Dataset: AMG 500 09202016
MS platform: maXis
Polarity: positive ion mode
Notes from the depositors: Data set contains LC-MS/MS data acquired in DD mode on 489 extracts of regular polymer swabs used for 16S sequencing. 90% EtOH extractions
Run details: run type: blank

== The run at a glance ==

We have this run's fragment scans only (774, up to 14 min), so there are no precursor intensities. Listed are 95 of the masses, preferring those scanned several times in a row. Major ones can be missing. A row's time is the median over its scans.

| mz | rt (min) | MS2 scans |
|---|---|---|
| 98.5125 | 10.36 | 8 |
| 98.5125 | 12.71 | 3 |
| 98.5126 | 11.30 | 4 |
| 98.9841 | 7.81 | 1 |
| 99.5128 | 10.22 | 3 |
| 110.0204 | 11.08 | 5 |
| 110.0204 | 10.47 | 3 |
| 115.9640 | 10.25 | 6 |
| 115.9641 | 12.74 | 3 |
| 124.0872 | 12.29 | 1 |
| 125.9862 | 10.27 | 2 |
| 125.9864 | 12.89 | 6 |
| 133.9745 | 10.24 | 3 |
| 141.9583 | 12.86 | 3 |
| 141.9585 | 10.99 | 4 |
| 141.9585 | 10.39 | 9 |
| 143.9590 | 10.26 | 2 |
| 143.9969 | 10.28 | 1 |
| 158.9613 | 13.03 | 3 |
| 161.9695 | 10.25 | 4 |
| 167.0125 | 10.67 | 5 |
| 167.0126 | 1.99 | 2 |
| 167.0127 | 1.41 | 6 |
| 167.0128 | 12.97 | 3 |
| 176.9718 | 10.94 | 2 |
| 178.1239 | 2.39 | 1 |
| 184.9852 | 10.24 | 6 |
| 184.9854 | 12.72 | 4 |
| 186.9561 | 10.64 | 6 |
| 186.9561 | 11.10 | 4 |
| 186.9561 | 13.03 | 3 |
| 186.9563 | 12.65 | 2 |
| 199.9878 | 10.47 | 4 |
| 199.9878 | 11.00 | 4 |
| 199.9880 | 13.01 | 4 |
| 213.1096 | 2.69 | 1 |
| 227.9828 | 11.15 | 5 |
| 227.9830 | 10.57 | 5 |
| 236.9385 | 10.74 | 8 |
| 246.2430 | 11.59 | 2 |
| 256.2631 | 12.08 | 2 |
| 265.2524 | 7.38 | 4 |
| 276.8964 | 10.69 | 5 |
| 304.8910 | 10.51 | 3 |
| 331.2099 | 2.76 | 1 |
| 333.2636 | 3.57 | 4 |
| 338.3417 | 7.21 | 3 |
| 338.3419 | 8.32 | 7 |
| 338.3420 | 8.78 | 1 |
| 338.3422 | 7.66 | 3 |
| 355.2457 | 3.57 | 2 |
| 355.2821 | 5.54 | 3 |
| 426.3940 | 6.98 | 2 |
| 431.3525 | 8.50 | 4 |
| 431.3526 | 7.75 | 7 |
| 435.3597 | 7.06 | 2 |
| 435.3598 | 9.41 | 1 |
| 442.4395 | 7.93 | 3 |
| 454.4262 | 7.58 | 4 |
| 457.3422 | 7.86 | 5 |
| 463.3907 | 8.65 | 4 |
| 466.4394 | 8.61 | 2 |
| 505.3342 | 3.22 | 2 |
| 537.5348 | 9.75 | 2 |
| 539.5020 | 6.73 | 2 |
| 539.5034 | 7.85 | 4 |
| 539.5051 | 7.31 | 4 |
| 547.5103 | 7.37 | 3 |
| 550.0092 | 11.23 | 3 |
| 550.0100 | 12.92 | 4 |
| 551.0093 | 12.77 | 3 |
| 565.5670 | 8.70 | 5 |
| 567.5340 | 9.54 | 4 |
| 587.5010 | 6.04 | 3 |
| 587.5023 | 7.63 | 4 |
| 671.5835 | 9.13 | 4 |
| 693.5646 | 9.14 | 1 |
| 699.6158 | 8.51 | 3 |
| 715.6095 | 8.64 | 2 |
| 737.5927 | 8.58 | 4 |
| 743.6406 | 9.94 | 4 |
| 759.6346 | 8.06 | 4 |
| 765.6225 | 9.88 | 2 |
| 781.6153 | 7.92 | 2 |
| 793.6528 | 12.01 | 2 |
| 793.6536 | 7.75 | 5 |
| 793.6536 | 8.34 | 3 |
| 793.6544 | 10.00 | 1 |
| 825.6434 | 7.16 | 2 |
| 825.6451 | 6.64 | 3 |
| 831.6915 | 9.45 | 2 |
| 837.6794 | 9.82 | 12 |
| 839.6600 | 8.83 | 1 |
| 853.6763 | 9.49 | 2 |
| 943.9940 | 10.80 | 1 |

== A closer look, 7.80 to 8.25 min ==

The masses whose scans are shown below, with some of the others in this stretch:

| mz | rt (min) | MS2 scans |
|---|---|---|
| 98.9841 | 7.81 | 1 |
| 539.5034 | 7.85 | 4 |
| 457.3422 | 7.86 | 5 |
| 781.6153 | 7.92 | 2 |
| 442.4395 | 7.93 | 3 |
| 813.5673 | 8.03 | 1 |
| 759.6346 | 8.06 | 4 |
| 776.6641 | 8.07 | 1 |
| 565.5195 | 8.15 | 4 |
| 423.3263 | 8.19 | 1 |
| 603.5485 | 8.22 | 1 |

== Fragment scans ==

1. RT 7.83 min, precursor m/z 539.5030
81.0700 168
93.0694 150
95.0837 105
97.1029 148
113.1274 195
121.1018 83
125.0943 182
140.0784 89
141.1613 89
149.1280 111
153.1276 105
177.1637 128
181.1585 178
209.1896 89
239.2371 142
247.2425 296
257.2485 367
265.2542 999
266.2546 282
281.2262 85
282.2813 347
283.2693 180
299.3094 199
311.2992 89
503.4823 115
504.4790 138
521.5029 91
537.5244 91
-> Ion formula probably C34H67O4+.

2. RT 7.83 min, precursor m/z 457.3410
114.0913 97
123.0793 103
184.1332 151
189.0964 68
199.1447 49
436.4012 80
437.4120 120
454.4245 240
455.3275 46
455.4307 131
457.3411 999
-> Ion formula probably C24H51NaO4P+. This ion alone may not settle the call.

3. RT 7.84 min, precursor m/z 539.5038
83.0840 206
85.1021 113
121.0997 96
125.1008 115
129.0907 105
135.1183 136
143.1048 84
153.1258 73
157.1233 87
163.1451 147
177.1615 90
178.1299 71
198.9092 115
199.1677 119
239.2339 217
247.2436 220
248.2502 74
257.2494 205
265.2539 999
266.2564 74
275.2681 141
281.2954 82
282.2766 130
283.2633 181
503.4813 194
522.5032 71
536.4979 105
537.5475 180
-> Ion formula C34H67O4+; adduct and structure open. This scan alone may not settle the call.

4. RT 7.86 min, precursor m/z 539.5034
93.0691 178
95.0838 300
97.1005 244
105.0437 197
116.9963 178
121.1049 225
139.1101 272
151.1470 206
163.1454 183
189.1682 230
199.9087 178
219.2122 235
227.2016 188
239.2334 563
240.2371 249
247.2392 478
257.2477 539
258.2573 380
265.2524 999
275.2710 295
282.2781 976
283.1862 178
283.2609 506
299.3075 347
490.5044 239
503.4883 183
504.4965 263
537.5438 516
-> Ion formula C34H67O4+; adduct and structure open. This scan alone may not settle the call. Much of the strong signal is not assigned to this ion.

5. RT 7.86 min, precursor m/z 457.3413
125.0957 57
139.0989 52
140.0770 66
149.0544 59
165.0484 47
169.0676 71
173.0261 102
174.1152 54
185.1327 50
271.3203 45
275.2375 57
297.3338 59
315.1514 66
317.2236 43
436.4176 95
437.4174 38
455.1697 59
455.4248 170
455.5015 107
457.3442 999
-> Ion formula probably C24H51NaO4P+. This ion alone may not settle the call.

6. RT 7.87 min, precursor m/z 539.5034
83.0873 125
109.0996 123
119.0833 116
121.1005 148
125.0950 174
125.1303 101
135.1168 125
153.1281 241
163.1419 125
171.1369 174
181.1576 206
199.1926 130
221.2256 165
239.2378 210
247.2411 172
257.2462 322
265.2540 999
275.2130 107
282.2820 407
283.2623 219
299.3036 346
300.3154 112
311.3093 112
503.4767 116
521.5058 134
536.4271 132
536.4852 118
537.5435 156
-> Ion formula C34H67O4+; adduct and structure open. Confidence 0.95. Likely class: Fatty Acyls.
Assigned peaks: 121.1005: C9H13+; 125.0950: C8H13O+; 135.1168: C10H15+; 153.1281: C10H17O+; 171.1369: C10H19O2+; 181.1576: C12H21O+; 221.2256: C16H29+; 239.2378: C16H31O+; 247.2411: C18H31+; 257.2462: C16H33O2+; 265.2540: C18H33O+; 283.2623: C18H35O2+

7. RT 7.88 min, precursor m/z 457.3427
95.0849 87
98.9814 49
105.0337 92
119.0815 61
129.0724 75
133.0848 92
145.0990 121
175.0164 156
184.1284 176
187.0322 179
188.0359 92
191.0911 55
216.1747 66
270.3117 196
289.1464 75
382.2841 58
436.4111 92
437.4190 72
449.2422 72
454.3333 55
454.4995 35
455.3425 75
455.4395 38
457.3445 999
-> Ion formula probably C24H51NaO4P+. This ion alone may not settle the call.

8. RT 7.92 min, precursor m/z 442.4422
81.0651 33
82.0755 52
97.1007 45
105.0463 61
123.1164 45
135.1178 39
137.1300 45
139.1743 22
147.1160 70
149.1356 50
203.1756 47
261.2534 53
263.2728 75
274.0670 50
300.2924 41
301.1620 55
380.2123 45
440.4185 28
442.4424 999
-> Ion formula probably C31H56N+. This scan alone may not settle the call.

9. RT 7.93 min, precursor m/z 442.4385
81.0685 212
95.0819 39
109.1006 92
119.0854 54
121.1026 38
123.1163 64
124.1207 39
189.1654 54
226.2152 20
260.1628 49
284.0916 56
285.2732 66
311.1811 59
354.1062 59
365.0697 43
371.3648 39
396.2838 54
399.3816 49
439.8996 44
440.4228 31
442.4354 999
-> Not annotated.

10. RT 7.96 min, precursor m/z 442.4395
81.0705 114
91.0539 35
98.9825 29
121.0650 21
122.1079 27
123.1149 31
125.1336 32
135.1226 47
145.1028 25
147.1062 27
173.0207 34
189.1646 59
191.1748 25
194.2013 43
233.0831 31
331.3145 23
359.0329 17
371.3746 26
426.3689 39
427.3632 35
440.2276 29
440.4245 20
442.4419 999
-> Ion formula probably C31H56N+. This scan alone may not settle the call.

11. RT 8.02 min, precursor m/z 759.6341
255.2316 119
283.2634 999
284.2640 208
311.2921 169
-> Formula candidates: C43H88N2O6P+ 0.09.

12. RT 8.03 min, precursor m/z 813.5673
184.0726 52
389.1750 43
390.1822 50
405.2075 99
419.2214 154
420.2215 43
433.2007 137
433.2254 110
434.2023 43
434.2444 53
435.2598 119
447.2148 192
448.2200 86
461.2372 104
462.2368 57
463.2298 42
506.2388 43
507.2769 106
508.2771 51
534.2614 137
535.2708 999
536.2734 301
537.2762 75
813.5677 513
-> Ion formula probably C53H73N4O3+. Confidence 0.61.
Assigned peaks: 389.1750: C26H21N4+; 405.2075: C27H25N4+; 419.2214: C28H27N4+; 433.2007: C28H25N4O+; 447.2148: C29H27N4O+; 461.2372: C32H31NO2+•; 507.2769: C32H35N4O2+; 534.2614: C33H34N4O3+•; 535.2708: C33H35N4O3+; 813.5677: precursor
Structure candidates for C53H72N4O3 [M+H]+, most likely first: C=CC1=C(C)C2=NC1=CC1=NC(=CC3=C(C)C4=C(O)CC(=C5NC(=C2)C(C)C5CCC(=O)OCC=C(C)CCCC(C)CCCC(C)CCCC(C)C)C4=N3)C(CC)=C1C, p=0.36; something else, p=0.64

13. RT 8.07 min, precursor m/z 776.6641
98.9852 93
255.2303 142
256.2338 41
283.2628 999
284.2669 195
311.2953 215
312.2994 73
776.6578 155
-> Ion formula probably C44H90NO9+. Confidence 0.66.
Assigned peaks: 255.2303: C16H31O2+; 283.2628: C18H35O2+; 311.2953: C20H39O2+; 776.6578: precursor

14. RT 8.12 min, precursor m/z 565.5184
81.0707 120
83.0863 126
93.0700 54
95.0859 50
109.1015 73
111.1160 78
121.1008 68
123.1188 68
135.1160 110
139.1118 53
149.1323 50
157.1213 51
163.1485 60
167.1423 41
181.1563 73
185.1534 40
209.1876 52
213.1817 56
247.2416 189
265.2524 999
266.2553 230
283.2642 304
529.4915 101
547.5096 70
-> Ion formula C36H69O4+; adduct and structure open. Confidence 1.00. Likely class: Fatty Acyls.
Assigned peaks: 81.0707: C6H9+; 83.0863: C6H11+; 93.0700: C7H9+; 95.0859: C7H11+; 109.1015: C8H13+; 111.1160: C8H15+; 121.1008: C9H13+; 135.1160: C10H15+; 139.1118: C9H15O+; 149.1323: C11H17+; 157.1213: C9H17O2+; 163.1485: C12H19+; 167.1423: C11H19O+; 185.1534: C11H21O2+; 247.2416: C18H31+; 265.2524: C18H33O+; 283.2642: C18H35O2+; 547.5096: C36H67O3+ loss of H2O

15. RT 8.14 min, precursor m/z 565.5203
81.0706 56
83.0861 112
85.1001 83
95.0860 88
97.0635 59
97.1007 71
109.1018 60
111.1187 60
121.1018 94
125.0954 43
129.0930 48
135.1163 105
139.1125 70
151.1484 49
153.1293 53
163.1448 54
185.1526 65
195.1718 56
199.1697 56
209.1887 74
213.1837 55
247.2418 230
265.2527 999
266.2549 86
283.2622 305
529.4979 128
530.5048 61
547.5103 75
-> Ion formula C36H69O4+; adduct and structure open. Confidence 1.00. Likely class: Fatty Acyls.
Assigned peaks: 81.0706: C6H9+; 83.0861: C6H11+; 85.1001: C6H13+; 95.0860: C7H11+; 97.1007: C7H13+; 109.1018: C8H13+; 121.1018: C9H13+; 125.0954: C8H13O+; 135.1163: C10H15+; 139.1125: C9H15O+; 151.1484: C11H19+; 185.1526: C11H21O2+; 199.1697: C12H23O2+; 209.1887: C14H25O+; 213.1837: C13H25O2+; 247.2418: C18H31+; 265.2527: C18H33O+; 283.2622: C18H35O2+; 529.4979: C36H65O2+ loss of 2 H2O; 547.5103: C36H67O3+ loss of H2O

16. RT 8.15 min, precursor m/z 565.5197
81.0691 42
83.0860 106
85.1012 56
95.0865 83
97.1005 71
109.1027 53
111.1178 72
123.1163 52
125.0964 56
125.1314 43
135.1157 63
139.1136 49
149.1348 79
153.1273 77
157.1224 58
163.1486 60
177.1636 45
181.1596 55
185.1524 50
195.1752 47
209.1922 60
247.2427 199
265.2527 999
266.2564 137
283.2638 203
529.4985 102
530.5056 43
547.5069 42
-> Ion formula C36H69O4+; adduct and structure open. Confidence 1.00. Likely class: Fatty Acyls.
Assigned peaks: 81.0691: C6H9+; 83.0860: C6H11+; 85.1012: C6H13+; 97.1005: C7H13+; 123.1163: C9H15+; 125.0964: C8H13O+; 125.1314: C9H17+; 135.1157: C10H15+; 153.1273: C10H17O+; 157.1224: C9H17O2+; 163.1486: C12H19+; 177.1636: C13H21+; 181.1596: C12H21O+; 185.1524: C11H21O2+; 195.1752: C13H23O+; 247.2427: C18H31+; 265.2527: C18H33O+; 283.2638: C18H35O2+; 529.4985: C36H65O2+ loss of 2 H2O; 547.5069: C36H67O3+ loss of H2O

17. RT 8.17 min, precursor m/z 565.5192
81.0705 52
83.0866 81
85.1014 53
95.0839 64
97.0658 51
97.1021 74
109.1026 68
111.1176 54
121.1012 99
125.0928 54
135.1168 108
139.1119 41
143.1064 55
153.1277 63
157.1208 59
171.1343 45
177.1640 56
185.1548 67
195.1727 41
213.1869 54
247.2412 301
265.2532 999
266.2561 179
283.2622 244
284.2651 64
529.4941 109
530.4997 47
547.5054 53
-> Ion formula C36H69O4+; adduct and structure open. Confidence 1.00. Likely class: Fatty Acyls.
Assigned peaks: 81.0705: C6H9+; 85.1014: C6H13+; 111.1176: C8H15+; 121.1012: C9H13+; 135.1168: C10H15+; 139.1119: C9H15O+; 143.1064: C8H15O2+; 153.1277: C10H17O+; 177.1640: C13H21+; 247.2412: C18H31+; 265.2532: C18H33O+; 283.2622: C18H35O2+; 529.4941: C36H65O2+ loss of 2 H2O; 547.5054: C36H67O3+ loss of H2O

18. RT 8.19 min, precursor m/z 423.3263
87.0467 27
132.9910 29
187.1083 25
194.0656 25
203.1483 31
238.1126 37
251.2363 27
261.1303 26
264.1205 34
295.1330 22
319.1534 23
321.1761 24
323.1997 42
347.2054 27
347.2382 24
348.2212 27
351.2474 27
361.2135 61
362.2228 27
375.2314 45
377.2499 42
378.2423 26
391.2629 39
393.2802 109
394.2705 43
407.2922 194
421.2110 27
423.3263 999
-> Ion formula C29H43O2+; adduct and structure open. This scan alone may not settle the call.

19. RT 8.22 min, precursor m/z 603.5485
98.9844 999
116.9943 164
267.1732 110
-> Formula candidates: C36H76O4P+ 0.50.

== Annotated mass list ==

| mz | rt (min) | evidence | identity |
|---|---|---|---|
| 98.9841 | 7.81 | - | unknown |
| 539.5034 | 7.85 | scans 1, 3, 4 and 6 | tentatively C34H67O4+ |
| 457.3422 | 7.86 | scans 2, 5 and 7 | tentatively C24H51NaO4P+ |
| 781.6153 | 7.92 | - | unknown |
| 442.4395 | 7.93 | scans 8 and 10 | tentatively C31H56N+ |
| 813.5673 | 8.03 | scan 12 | tentatively C53H73N4O3+ |
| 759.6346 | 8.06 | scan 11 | unknown |
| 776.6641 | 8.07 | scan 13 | tentatively C44H90NO9+ |
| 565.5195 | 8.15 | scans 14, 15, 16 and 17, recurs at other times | C36H69O4+ (perhaps background, or a peak's tail) |
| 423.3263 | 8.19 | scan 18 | probably C29H43O2+ |
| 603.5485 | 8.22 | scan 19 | unknown |